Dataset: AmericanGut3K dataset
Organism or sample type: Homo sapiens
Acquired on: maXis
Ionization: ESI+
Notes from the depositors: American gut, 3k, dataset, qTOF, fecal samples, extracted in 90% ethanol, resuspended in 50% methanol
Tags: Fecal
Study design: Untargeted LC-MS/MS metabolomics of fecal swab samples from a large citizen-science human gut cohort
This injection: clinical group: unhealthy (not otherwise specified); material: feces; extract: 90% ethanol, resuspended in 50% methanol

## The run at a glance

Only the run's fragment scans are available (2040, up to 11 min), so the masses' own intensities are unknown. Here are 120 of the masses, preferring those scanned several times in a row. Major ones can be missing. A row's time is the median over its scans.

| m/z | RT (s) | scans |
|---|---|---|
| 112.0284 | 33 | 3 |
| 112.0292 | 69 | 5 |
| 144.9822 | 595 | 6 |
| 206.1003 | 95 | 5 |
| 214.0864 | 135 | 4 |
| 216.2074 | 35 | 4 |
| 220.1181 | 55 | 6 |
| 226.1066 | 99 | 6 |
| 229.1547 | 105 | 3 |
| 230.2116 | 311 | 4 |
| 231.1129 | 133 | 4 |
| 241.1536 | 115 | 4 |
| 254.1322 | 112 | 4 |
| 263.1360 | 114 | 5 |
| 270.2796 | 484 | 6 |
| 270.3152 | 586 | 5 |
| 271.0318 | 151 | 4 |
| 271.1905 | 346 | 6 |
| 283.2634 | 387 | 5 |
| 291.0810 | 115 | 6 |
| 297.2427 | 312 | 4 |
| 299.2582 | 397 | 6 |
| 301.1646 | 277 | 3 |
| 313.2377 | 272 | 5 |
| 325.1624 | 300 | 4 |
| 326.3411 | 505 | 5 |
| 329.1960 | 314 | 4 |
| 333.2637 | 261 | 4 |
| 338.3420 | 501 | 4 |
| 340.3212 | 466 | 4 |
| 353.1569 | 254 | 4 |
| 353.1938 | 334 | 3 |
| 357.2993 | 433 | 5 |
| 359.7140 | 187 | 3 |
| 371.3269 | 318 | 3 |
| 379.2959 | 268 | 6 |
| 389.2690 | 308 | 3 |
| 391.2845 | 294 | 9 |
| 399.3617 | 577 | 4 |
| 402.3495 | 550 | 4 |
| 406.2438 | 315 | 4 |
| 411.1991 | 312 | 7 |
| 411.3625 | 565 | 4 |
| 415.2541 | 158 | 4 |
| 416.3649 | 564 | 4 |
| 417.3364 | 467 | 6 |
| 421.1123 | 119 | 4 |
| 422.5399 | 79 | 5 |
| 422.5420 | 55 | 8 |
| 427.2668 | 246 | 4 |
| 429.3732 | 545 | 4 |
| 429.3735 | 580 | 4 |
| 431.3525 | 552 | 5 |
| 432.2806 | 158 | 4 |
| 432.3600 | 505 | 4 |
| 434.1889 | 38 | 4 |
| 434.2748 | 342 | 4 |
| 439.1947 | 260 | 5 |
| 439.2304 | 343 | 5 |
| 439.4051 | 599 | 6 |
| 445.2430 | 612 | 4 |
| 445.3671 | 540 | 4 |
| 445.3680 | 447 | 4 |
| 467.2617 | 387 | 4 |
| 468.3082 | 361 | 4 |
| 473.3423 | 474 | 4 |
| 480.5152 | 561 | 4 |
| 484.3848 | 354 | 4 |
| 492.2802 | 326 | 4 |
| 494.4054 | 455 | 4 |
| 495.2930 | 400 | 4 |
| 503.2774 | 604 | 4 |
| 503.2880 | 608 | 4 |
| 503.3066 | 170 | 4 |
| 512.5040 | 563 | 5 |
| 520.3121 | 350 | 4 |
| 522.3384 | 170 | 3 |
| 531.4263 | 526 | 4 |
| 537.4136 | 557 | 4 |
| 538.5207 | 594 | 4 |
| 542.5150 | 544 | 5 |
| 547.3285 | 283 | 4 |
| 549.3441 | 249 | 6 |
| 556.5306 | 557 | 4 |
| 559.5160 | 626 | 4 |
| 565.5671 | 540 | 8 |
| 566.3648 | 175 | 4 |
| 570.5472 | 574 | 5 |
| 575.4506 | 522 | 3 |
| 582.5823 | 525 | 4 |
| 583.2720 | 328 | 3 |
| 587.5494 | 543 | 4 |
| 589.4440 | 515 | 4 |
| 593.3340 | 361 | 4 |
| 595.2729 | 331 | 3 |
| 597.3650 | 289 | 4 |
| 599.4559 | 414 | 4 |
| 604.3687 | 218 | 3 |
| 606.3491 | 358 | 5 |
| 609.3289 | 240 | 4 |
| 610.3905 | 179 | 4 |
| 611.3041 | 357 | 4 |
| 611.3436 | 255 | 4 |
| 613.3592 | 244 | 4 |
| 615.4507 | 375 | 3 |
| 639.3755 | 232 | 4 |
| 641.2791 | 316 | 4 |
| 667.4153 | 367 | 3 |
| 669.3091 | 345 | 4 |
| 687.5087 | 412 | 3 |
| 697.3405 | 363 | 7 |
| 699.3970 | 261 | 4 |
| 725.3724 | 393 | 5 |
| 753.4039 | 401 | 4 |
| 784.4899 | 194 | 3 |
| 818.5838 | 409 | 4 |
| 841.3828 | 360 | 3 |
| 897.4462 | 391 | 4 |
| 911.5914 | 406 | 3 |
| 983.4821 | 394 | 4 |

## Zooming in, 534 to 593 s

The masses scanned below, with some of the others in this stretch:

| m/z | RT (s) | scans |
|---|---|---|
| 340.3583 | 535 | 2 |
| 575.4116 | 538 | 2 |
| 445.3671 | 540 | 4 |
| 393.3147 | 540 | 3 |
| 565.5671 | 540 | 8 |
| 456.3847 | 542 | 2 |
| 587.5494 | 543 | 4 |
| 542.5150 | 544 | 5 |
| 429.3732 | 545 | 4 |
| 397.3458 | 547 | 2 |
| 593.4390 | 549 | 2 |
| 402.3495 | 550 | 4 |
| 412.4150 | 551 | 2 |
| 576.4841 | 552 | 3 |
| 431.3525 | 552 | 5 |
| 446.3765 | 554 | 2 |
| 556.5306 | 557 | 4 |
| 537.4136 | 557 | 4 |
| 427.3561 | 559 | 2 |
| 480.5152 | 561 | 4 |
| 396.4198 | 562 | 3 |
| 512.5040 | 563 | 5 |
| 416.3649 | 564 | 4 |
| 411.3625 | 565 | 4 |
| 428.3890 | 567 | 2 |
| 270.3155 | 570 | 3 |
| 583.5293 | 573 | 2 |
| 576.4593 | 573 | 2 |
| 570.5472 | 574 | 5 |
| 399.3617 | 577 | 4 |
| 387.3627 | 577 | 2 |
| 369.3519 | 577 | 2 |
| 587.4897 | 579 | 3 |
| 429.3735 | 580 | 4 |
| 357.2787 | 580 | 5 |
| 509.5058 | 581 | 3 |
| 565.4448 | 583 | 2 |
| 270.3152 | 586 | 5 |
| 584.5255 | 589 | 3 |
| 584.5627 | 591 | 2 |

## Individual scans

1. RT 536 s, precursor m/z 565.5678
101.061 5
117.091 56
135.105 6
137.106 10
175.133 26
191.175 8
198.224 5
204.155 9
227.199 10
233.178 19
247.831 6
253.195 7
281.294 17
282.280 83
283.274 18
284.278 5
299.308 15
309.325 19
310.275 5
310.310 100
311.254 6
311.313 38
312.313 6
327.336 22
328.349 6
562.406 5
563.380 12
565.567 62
Likely N-[2-(hexadecanoylamino)ethyl]octadecanamide, CCCCCCCCCCCCCCCCCC(=O)NCCNC(=O)CCCCCCCCCCCCCCC or a close isomer (C36H72N2O2, [M+H]+).

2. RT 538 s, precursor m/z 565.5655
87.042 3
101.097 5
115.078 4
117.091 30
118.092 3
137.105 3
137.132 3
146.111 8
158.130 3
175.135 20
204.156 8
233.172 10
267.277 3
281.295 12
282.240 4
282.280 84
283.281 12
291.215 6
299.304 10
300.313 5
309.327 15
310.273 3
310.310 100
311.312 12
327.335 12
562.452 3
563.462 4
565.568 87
Composition C36H73N2O2+; not identified further. (p = 1.00).
Assigned peaks: m/z 101.097 C6H13O+; m/z 117.091 C6H13O2+; m/z 175.135 C12H17N+•; m/z 281.295 C18H37N2+; m/z 282.280 C18H36NO+; m/z 309.327 C20H41N2+; m/z 565.568 C36H73N2O2+ precursor

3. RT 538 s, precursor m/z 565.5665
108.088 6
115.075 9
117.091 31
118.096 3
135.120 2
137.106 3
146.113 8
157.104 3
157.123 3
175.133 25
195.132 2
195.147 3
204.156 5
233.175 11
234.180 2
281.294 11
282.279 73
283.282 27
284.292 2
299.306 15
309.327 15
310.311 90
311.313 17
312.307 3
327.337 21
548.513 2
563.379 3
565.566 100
Likely N-[2-(hexadecanoylamino)ethyl]octadecanamide, CCCCCCCCCCCCCCCCCC(=O)NCCNC(=O)CCCCCCCCCCCCCCC or a close isomer (C36H72N2O2, [M+H]+). (p = 0.78). Class: Fatty Acyls.
Assigned peaks: m/z 115.075 C6H11O2+; m/z 117.091 C6H13O2+; m/z 281.294 C18H37N2+; m/z 282.279 C18H36NO+; m/z 299.306 C18H39N2O+; m/z 309.327 C20H41N2+; m/z 310.311 C20H40NO+; m/z 327.337 C20H43N2O+; m/z 565.566 C36H73N2O2+ precursor

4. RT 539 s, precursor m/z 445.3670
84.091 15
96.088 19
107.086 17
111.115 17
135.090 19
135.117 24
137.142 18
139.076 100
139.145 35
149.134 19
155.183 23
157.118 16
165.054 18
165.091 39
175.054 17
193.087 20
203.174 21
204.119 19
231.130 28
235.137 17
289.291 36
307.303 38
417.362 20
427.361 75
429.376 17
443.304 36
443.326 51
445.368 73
Composition C29H49O3+; not identified further. This scan alone may not settle the call.

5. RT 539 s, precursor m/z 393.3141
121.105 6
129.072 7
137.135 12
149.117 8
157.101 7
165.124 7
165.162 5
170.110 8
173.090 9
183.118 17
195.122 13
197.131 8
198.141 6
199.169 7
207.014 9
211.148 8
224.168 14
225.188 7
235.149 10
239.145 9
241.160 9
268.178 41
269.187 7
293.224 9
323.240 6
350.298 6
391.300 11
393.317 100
Ion formula probably C28H41O+. This scan alone may not settle the call.

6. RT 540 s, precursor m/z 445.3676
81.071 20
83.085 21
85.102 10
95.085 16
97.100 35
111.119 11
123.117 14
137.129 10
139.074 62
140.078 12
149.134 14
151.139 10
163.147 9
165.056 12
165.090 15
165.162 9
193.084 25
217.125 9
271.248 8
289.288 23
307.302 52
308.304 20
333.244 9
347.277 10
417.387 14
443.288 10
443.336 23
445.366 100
Ion formula probably C29H49O3+.

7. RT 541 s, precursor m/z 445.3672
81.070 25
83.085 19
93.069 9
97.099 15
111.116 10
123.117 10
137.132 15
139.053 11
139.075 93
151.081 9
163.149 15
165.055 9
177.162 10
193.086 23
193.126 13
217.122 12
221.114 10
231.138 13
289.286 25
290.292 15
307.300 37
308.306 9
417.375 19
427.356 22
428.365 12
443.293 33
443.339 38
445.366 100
Composition C29H49O3+; not identified further. (p = 0.97).
Assigned peaks: m/z 81.070 C6H9+; m/z 83.085 C6H11+; m/z 123.117 C9H15+; m/z 137.132 C10H17+; m/z 139.075 C8H11O2+; m/z 163.149 C12H19+; m/z 165.055 C9H9O3+; m/z 193.086 C11H13O3+; m/z 217.122 C14H17O2+; m/z 231.138 C15H19O2+; m/z 307.300 C21H39O+ loss of C8H10O2; m/z 428.365 C29H48O2+•; m/z 445.366 C29H49O3+ precursor

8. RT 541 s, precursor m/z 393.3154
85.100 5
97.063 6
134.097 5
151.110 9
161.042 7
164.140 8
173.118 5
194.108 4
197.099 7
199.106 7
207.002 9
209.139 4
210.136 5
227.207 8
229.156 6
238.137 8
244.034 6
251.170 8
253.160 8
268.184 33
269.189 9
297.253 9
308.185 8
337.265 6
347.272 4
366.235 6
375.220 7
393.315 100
Ion formula probably C28H41O+. This scan alone may not settle the call.

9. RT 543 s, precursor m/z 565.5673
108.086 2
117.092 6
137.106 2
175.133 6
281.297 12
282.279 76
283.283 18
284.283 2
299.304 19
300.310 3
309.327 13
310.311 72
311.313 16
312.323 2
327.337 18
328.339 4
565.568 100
Likely N-[2-(hexadecanoylamino)ethyl]octadecanamide, CCCCCCCCCCCCCCCCCC(=O)NCCNC(=O)CCCCCCCCCCCCCCC or a close isomer (C36H72N2O2, [M+H]+). (p = 0.73).
Assigned peaks: m/z 282.279 C18H36NO+; m/z 309.327 C20H41N2+; m/z 310.311 C20H40NO+; m/z 327.337 C20H43N2O+; m/z 565.568 C36H73N2O2+ precursor

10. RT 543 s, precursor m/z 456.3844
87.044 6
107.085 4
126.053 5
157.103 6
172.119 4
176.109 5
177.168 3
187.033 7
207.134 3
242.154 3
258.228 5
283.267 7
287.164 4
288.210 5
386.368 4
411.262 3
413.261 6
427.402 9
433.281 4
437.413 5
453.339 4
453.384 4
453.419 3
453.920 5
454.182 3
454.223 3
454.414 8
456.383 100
Ion formula probably C30H50NO2+. This ion alone may not settle the call.

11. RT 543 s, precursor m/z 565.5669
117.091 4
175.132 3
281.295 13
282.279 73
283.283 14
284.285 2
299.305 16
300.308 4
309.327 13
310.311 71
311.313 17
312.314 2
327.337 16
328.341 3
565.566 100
Likely N-[2-(hexadecanoylamino)ethyl]octadecanamide, CCCCCCCCCCCCCCCCCC(=O)NCCNC(=O)CCCCCCCCCCCCCCC or a close isomer (C36H72N2O2, [M+H]+). (p = 0.73). Class: Fatty Acyls.
Assigned peaks: m/z 117.091 C6H13O2+; m/z 281.295 C18H37N2+; m/z 282.279 C18H36NO+; m/z 299.305 C18H39N2O+; m/z 309.327 C20H41N2+; m/z 310.311 C20H40NO+; m/z 327.337 C20H43N2O+; m/z 565.566 C36H73N2O2+ precursor

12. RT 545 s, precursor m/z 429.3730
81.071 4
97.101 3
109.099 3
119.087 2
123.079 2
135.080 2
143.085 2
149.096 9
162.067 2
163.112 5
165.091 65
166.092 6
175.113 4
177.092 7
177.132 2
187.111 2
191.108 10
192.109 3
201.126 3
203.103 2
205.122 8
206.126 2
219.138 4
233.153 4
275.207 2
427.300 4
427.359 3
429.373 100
Composition C29H49O2+; not identified further. (p = 0.98). Class: Prenol lipids.
Candidates for C29H48O2 [M+H]+, with the chance of each: 0.26 Cc1c(C)c2c(c(C)c1O)CCC(C)(C=CCC(C)CCCC(C)CCCC(C)C)O2; 0.74 none of these
Assigned peaks: m/z 81.071 C6H9+; m/z 149.096 C10H13O+; m/z 163.112 C11H15O+; m/z 165.091 C10H13O2+; m/z 191.108 C12H15O2+; m/z 205.122 C13H17O2+; m/z 219.138 C14H19O2+; m/z 233.153 C15H21O2+ loss of C14H28; m/z 429.373 C29H49O2+ precursor

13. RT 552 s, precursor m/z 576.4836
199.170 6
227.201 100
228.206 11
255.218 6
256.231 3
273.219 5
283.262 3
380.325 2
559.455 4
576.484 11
Composition C32H66NO7+; not identified further. This ion alone may not settle the call. (p = 0.94).
Assigned peaks: m/z 199.170 C12H23O2+; m/z 227.201 C14H27O2+; m/z 576.484 C32H66NO7+ precursor

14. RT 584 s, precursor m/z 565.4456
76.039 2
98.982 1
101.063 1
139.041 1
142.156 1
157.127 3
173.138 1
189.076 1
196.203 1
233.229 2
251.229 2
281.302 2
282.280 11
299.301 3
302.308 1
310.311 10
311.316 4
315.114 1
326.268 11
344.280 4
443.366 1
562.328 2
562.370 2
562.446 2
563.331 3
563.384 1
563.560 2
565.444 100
Ion formula probably C32H62NaO6+. This ion alone may not settle the call.

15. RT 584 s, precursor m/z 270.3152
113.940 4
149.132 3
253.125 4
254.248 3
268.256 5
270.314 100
Ion formula probably C18H40N+.

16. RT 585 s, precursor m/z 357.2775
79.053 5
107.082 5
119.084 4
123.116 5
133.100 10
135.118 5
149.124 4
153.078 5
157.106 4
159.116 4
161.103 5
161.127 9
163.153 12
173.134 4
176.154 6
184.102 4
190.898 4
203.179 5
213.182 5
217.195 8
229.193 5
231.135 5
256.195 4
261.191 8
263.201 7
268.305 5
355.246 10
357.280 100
Composition C24H37O2+; not identified further. This scan alone may not settle the call.

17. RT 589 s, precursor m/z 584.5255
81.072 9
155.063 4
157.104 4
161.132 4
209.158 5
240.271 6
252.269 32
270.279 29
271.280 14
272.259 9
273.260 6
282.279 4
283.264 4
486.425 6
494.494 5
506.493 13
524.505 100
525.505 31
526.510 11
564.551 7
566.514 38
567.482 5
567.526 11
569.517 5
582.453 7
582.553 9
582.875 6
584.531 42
Ion C35H70NO5+, likely [M+H]+ of C35H69NO5; structure open. (p = 0.95).
Assigned peaks: m/z 161.132 C12H17+; m/z 252.269 C17H34N+; m/z 270.279 C17H36NO+; m/z 272.259 C16H34NO2+; m/z 282.279 C18H36NO+; m/z 283.264 C18H35O2+; m/z 494.494 C32H64NO2+ loss of C3H6O3; m/z 506.493 C33H64NO2+ loss of C2H6O3; m/z 524.505 C33H66NO3+ loss of C2H4O2; m/z 566.514 C35H68NO4+ loss of H2O; m/z 584.531 C35H70NO5+ precursor

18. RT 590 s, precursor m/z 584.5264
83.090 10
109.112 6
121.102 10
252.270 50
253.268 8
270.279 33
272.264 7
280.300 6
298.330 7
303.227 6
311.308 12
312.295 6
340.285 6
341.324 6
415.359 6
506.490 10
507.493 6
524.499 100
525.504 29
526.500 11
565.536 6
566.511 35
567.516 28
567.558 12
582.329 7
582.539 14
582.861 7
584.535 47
Ion formula probably C35H70NO5+. This scan alone may not settle the call.

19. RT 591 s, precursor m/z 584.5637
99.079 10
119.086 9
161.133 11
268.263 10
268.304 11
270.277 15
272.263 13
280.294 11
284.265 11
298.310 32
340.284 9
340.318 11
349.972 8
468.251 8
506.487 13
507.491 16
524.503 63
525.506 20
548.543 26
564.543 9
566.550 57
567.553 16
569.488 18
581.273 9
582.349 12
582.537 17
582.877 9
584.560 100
Composition C36H74NO4+; not identified further. This scan alone may not settle the call.

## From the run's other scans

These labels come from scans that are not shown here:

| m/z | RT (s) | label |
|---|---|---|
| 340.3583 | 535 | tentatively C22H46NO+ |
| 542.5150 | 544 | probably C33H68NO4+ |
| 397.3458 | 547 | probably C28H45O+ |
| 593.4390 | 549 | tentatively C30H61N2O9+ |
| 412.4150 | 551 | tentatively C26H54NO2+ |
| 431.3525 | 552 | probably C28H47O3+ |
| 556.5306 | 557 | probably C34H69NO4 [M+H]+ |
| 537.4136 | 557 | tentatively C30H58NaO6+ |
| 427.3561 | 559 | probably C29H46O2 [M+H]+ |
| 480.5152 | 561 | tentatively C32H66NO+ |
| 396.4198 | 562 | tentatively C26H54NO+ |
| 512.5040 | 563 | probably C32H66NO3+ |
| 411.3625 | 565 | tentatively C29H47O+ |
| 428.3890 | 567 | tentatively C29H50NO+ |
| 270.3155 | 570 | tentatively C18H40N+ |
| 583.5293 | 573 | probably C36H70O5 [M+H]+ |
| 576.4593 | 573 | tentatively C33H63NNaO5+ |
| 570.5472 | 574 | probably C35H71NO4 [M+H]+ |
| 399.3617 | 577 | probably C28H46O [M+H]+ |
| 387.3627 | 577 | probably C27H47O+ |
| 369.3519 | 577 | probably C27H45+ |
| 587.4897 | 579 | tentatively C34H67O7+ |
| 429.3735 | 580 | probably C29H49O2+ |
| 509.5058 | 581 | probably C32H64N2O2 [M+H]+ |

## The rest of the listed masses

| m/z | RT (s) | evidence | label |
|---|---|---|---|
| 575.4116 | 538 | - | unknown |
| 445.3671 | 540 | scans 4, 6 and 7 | probably C29H49O3+ |
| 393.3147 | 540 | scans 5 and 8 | tentatively C28H41O+ |
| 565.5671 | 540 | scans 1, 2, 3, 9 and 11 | likely N-[2-(hexadecanoylamino)ethyl]octadecanamide or an isomer, C36H72N2O2 [M+H]+, usually a lab contaminant |
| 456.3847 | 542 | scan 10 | tentatively C30H50NO2+ |
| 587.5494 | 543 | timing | probably [M+Na]+ of the molecule that gives 565.5671 (likely N-[2-(hexadecanoylamino)ethyl]octadecanamide or an isomer), usually a lab contaminant |
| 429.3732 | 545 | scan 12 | C29H49O2+ |
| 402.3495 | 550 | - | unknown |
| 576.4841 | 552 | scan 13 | probably C32H66NO7+ |
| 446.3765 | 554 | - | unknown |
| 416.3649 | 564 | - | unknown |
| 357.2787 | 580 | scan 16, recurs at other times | probably C24H37O2+ (perhaps background, or a peak's tail) |
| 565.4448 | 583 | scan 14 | tentatively C32H62NaO6+ |
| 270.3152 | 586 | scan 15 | tentatively C18H40N+ |
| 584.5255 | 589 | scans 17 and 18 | probably C35H69NO5 [M+H]+ |
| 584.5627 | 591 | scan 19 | probably C36H74NO4+ |

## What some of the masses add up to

- At 540 s, 2 masses probably come from one molecule, likely N-[2-(hexadecanoylamino)ethyl]octadecanamide or an isomer (C36H72N2O2), usually a lab contaminant: 565.5671 [M+H]+ and 587.5494 [M+Na]+.